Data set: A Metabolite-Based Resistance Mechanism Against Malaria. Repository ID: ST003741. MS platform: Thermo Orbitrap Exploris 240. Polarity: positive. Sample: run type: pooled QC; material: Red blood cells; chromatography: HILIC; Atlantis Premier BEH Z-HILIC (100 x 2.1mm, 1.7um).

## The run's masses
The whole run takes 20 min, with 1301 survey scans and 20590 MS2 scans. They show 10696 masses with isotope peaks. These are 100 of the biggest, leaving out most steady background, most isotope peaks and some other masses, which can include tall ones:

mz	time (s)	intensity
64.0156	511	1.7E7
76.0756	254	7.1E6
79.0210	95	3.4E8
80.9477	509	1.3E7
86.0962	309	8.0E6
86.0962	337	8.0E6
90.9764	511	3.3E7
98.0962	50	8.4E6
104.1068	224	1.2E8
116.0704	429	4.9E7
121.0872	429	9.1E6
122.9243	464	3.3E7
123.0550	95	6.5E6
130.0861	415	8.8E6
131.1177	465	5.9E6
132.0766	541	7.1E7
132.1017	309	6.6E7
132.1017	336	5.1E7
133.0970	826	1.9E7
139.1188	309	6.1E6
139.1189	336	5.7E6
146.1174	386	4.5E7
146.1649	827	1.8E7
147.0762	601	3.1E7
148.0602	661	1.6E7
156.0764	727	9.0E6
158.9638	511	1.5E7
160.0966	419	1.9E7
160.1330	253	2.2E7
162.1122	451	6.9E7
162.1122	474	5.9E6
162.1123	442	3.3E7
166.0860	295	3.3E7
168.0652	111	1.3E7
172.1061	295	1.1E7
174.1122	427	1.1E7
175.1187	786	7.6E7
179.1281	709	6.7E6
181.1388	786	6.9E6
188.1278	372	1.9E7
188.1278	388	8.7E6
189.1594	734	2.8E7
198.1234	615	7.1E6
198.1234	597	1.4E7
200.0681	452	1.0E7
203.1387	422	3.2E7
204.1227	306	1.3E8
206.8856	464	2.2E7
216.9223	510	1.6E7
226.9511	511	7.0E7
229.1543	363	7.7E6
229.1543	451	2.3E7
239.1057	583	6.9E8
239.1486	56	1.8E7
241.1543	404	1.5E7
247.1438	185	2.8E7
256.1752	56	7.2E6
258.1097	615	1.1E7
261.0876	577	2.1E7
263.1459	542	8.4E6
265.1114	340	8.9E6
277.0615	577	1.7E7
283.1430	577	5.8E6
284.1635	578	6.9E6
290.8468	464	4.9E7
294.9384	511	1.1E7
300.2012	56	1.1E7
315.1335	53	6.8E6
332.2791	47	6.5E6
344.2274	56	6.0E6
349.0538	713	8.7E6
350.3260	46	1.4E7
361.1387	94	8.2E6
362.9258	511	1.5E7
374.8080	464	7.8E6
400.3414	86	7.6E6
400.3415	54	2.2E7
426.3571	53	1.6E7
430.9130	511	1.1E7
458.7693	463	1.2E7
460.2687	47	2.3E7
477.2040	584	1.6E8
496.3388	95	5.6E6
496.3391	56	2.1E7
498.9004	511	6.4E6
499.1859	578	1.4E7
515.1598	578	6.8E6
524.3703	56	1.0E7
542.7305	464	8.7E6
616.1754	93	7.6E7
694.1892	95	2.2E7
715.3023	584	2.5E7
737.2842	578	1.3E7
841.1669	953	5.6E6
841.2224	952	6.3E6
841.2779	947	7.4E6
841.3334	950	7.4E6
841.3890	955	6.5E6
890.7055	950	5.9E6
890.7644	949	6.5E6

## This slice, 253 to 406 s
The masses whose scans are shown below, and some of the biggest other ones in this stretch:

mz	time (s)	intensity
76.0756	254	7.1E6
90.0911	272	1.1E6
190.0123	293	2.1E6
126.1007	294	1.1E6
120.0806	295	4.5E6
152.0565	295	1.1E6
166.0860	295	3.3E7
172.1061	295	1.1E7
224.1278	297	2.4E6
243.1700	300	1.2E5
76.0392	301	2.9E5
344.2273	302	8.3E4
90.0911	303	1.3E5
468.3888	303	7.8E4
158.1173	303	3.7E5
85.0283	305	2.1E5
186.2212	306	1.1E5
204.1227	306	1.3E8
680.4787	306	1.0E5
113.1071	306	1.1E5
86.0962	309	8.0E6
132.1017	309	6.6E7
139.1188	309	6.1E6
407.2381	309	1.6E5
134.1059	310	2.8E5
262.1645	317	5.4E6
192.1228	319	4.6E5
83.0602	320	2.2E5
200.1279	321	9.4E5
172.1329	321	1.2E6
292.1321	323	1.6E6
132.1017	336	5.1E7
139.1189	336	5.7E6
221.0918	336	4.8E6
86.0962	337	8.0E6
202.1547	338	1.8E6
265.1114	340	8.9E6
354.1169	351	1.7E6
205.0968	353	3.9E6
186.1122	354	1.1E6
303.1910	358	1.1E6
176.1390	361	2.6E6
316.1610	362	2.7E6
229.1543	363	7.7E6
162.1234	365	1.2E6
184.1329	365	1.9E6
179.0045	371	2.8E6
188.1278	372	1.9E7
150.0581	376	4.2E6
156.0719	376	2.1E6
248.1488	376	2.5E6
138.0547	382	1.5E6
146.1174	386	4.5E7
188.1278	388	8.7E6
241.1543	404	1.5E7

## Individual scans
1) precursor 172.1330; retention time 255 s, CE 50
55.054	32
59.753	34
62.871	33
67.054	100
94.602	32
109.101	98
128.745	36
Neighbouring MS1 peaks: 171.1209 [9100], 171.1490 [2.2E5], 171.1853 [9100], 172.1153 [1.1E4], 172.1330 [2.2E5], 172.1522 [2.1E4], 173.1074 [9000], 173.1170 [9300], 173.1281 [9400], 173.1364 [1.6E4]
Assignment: Fragment formulas: 109.101 C8H13+, 67.054 C5H7+, 55.054 C4H7+. The ion is C9H18NO2+. Confidence 1.00.

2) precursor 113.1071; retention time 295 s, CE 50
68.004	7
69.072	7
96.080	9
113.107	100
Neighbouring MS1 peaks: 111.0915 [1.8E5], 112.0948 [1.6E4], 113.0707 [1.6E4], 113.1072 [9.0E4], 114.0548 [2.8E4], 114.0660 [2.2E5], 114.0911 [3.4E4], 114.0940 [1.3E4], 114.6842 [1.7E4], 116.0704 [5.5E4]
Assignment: Losses from the precursor: NH3 to 96.080. Likely formula C6H12N2 ([M+H]+, ion C6H13N2+).

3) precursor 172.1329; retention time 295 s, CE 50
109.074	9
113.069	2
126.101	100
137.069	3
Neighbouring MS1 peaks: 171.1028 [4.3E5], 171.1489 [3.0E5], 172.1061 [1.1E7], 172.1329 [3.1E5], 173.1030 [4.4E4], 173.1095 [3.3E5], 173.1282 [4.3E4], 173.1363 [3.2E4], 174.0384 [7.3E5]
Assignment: The ion is C9H18NO2+. This scan alone may not settle the call. Much of the strong signal is not assigned to this ion. The spectrum may be mixed.

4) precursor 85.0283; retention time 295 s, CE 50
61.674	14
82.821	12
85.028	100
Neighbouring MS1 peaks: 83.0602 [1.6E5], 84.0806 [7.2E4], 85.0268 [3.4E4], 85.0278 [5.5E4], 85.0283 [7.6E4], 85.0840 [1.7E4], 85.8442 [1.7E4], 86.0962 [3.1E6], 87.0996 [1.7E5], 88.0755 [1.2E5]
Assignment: The ion is C4H5O2+. This scan alone may not settle the call. The spectrum may be mixed.

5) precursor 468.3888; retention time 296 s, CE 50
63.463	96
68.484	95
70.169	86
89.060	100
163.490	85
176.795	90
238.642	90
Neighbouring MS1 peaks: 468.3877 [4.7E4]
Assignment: Ion formula probably C24H54NO7+. This scan alone may not settle the call. Much of the strong signal is not assigned to this ion.

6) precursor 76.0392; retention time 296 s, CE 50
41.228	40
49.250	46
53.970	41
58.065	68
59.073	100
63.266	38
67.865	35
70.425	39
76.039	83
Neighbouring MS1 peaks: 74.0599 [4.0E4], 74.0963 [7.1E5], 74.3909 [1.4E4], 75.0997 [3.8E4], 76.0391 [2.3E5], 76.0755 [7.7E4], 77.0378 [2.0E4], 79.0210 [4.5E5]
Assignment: Ion formula probably C2H6NO2+. Much of the strong signal is not assigned to this ion.

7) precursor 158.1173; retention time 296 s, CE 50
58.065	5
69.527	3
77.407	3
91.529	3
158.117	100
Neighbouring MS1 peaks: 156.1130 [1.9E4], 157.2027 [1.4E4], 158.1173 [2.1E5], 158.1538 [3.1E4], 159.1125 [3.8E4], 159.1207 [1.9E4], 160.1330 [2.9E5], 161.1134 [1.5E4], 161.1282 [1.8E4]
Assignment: The ion is C8H16NO2+. This scan alone may not settle the call.

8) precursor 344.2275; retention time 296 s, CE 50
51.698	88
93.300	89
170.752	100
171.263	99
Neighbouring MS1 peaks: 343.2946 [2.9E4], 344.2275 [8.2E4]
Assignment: Ion formula probably C14H34NO8+. This scan alone may not settle the call. Much of the strong signal is not assigned to this ion.

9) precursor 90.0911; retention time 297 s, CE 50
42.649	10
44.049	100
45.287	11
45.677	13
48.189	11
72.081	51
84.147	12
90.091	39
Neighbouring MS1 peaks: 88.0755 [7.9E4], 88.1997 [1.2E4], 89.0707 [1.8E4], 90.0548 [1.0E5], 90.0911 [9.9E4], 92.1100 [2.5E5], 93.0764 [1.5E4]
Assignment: Losses from the precursor: H2O to 72.081, C2H6O to 44.049. Likely formula C4H11NO ([M+H]+, ion C4H12NO+). Confidence 0.99. Class: Organonitrogen compounds. The spectrum may be mixed.
Structure candidates for C4H11NO [M+H]+, most likely first: 2-(ethylamino)ethanol, CCNCCO (0.27) | Dimethylethanolamine, CN(C)CCO (0.25) | 3-(methylamino)propan-1-ol, CNCCCO (0.05) | other (0.43)

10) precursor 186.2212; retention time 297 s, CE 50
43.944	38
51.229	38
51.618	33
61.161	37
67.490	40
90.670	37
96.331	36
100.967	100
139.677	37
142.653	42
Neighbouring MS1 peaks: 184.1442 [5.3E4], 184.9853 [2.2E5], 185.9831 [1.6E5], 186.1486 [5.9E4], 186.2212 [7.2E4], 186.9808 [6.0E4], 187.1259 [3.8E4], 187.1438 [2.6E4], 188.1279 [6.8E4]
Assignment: The ion is C12H28N+. This scan alone may not settle the call. Much of the strong signal is not assigned to this ion. The spectrum may be mixed.

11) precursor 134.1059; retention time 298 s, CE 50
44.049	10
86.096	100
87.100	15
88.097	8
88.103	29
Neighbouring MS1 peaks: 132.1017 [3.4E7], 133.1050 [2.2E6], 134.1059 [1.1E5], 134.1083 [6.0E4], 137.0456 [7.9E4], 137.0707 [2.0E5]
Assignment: Low-mass fragments fit 86.096 C5H12N+. Commonly read as 86.096 (leucine or isoleucine immonium), though other structures fit. No confident formula. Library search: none.

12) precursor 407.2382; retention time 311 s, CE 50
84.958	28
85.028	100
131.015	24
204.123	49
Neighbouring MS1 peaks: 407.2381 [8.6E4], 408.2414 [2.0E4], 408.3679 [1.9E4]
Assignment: The ion is C18H35N2O8+. This ion alone may not settle the call. Confidence 0.92.

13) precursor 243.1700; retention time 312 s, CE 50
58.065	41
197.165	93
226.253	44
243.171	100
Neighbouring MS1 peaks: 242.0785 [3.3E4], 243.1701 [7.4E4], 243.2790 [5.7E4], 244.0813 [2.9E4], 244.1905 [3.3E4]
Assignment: Assigned product ions: 197.165 C11H21N2O+, 58.065 C3H8N+. The ion is C12H23N2O3+. Confidence 0.92. Class: Carboxylic acids and derivatives.

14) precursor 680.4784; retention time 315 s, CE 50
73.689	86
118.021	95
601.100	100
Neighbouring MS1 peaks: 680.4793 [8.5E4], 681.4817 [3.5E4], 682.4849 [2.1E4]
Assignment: Ion formula probably C42H67NO4P+. This ion alone may not settle the call. Much of the strong signal is not assigned to this ion.

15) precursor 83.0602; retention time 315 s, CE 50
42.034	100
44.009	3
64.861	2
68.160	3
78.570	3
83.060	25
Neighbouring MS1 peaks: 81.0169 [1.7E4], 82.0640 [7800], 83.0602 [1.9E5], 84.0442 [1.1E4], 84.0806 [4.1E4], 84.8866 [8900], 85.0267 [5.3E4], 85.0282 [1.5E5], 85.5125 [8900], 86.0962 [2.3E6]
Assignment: The ion is C4H7N2+. This scan alone may not settle the call. Confidence 0.98.

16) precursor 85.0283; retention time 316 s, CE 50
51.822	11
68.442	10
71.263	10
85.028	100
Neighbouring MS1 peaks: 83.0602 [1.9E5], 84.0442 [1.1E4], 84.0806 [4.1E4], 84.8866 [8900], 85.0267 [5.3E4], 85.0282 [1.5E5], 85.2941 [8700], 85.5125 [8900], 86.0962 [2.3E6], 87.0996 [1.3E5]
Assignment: The ion is C4H5O2+. This scan alone may not settle the call.

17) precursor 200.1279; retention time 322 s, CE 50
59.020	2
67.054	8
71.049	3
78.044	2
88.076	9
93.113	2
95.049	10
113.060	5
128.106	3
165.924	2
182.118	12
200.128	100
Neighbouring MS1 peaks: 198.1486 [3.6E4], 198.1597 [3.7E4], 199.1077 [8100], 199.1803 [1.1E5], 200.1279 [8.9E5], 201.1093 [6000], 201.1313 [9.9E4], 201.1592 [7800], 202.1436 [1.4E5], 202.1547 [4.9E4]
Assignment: The ion is C10H18NO3+. Confidence 1.00.

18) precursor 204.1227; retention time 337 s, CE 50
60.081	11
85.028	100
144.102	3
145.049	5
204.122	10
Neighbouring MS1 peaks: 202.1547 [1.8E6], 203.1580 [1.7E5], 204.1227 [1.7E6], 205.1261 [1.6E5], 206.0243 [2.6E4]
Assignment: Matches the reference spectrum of Acetylcarnitine. Formula C9H17NO4, ion [M+H]+, structure C[N+](C)(C)CC(CC(=O)[O-])OC(C)=O. In shorthand, CAR 2:0. Regioisomers cannot be ruled out by MS2. (Fatty Acyls)

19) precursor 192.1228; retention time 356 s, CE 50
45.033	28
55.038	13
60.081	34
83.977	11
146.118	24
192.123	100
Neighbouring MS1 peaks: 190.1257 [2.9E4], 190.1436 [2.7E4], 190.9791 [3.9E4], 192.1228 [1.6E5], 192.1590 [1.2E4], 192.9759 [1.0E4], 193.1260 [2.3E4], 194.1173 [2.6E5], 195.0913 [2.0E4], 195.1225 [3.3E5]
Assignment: The ion is C8H18NO4+. Confidence 0.98. Class: Carboxylic acids and derivatives.

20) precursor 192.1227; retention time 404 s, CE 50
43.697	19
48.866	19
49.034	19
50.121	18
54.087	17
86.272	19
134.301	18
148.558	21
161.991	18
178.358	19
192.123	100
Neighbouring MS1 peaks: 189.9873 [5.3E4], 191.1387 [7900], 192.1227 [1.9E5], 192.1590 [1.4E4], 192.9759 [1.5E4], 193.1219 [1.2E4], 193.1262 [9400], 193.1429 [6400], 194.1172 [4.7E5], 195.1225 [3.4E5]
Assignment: The ion is C8H18NO4+. This scan alone may not settle the call. Much of the strong signal is not assigned to this ion.

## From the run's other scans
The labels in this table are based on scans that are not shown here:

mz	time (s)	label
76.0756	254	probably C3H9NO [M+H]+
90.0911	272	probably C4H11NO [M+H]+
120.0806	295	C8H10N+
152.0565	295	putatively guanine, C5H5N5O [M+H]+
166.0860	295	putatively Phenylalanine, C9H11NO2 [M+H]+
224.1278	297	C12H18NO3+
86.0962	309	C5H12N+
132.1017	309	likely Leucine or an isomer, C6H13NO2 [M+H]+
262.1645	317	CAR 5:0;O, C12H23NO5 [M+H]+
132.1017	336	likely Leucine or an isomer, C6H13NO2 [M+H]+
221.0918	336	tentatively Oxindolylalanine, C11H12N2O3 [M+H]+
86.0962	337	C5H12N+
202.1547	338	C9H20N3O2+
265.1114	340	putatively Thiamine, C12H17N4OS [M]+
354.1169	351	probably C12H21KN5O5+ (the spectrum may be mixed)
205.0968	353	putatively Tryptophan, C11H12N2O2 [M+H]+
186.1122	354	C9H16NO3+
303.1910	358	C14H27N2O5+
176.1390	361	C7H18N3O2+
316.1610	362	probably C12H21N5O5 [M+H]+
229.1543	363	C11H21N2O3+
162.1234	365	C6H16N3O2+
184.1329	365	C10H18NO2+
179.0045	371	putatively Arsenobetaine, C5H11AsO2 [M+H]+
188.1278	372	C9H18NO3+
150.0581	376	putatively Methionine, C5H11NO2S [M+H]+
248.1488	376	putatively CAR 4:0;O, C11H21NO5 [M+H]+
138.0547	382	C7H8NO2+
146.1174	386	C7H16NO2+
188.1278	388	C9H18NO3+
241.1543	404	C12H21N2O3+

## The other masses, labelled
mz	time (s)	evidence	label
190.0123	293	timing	probably [M+K]+ of the molecule that gives 152.0565 (putatively guanine)
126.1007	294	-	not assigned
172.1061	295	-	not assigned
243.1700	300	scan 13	C12H23N2O3+
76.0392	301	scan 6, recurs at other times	tentatively C2H6NO2+ (the spectrum may be mixed) (perhaps background, or a peak's tail)
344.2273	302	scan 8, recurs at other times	tentatively C14H34NO8+ (the spectrum may be mixed) (perhaps background, or a peak's tail)
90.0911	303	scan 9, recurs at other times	probably C4H11NO [M+H]+ (the spectrum may be mixed) (perhaps background, or a peak's tail)
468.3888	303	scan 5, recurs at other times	tentatively C24H54NO7+ (the spectrum may be mixed) (perhaps background, or a peak's tail)
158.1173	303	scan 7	probably C8H16NO2+
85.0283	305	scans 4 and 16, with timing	C4H5O2+, probably an in-source fragment of the molecule that gives 204.1227 (putatively Acetylcarnitine)
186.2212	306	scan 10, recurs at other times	probably C12H28N+ (the spectrum may be mixed) (perhaps background, or a peak's tail)
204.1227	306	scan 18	putatively Acetylcarnitine, C9H17NO4 [M+H]+
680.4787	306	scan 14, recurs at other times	tentatively C42H67NO4P+ (the spectrum may be mixed) (perhaps background, or a peak's tail)
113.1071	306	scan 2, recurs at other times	probably C6H12N2 [M+H]+ (perhaps background, or a peak's tail)
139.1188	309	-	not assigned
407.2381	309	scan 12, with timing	probably [2M+H]+ of the molecule that gives 204.1227 (putatively Acetylcarnitine)
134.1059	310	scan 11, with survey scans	probably an isotope peak of 132.1017
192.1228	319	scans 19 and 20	C8H18NO4+
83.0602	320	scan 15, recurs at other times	probably C4H7N2+ (perhaps background, or a peak's tail)
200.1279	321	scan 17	C10H18NO3+
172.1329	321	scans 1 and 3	C9H18NO2+
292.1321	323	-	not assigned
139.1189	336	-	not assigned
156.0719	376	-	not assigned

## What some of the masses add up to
- At 295 s, 2 masses probably come from one molecule, putatively guanine (C5H5N5O): 152.0565 [M+H]+ and 190.0123 [M+K]+.
- At 306 s, 3 masses probably come from one molecule, putatively Acetylcarnitine (C9H17NO4): 204.1227 [M+H]+, 407.2381 [2M+H]+ and 85.0283 fragment.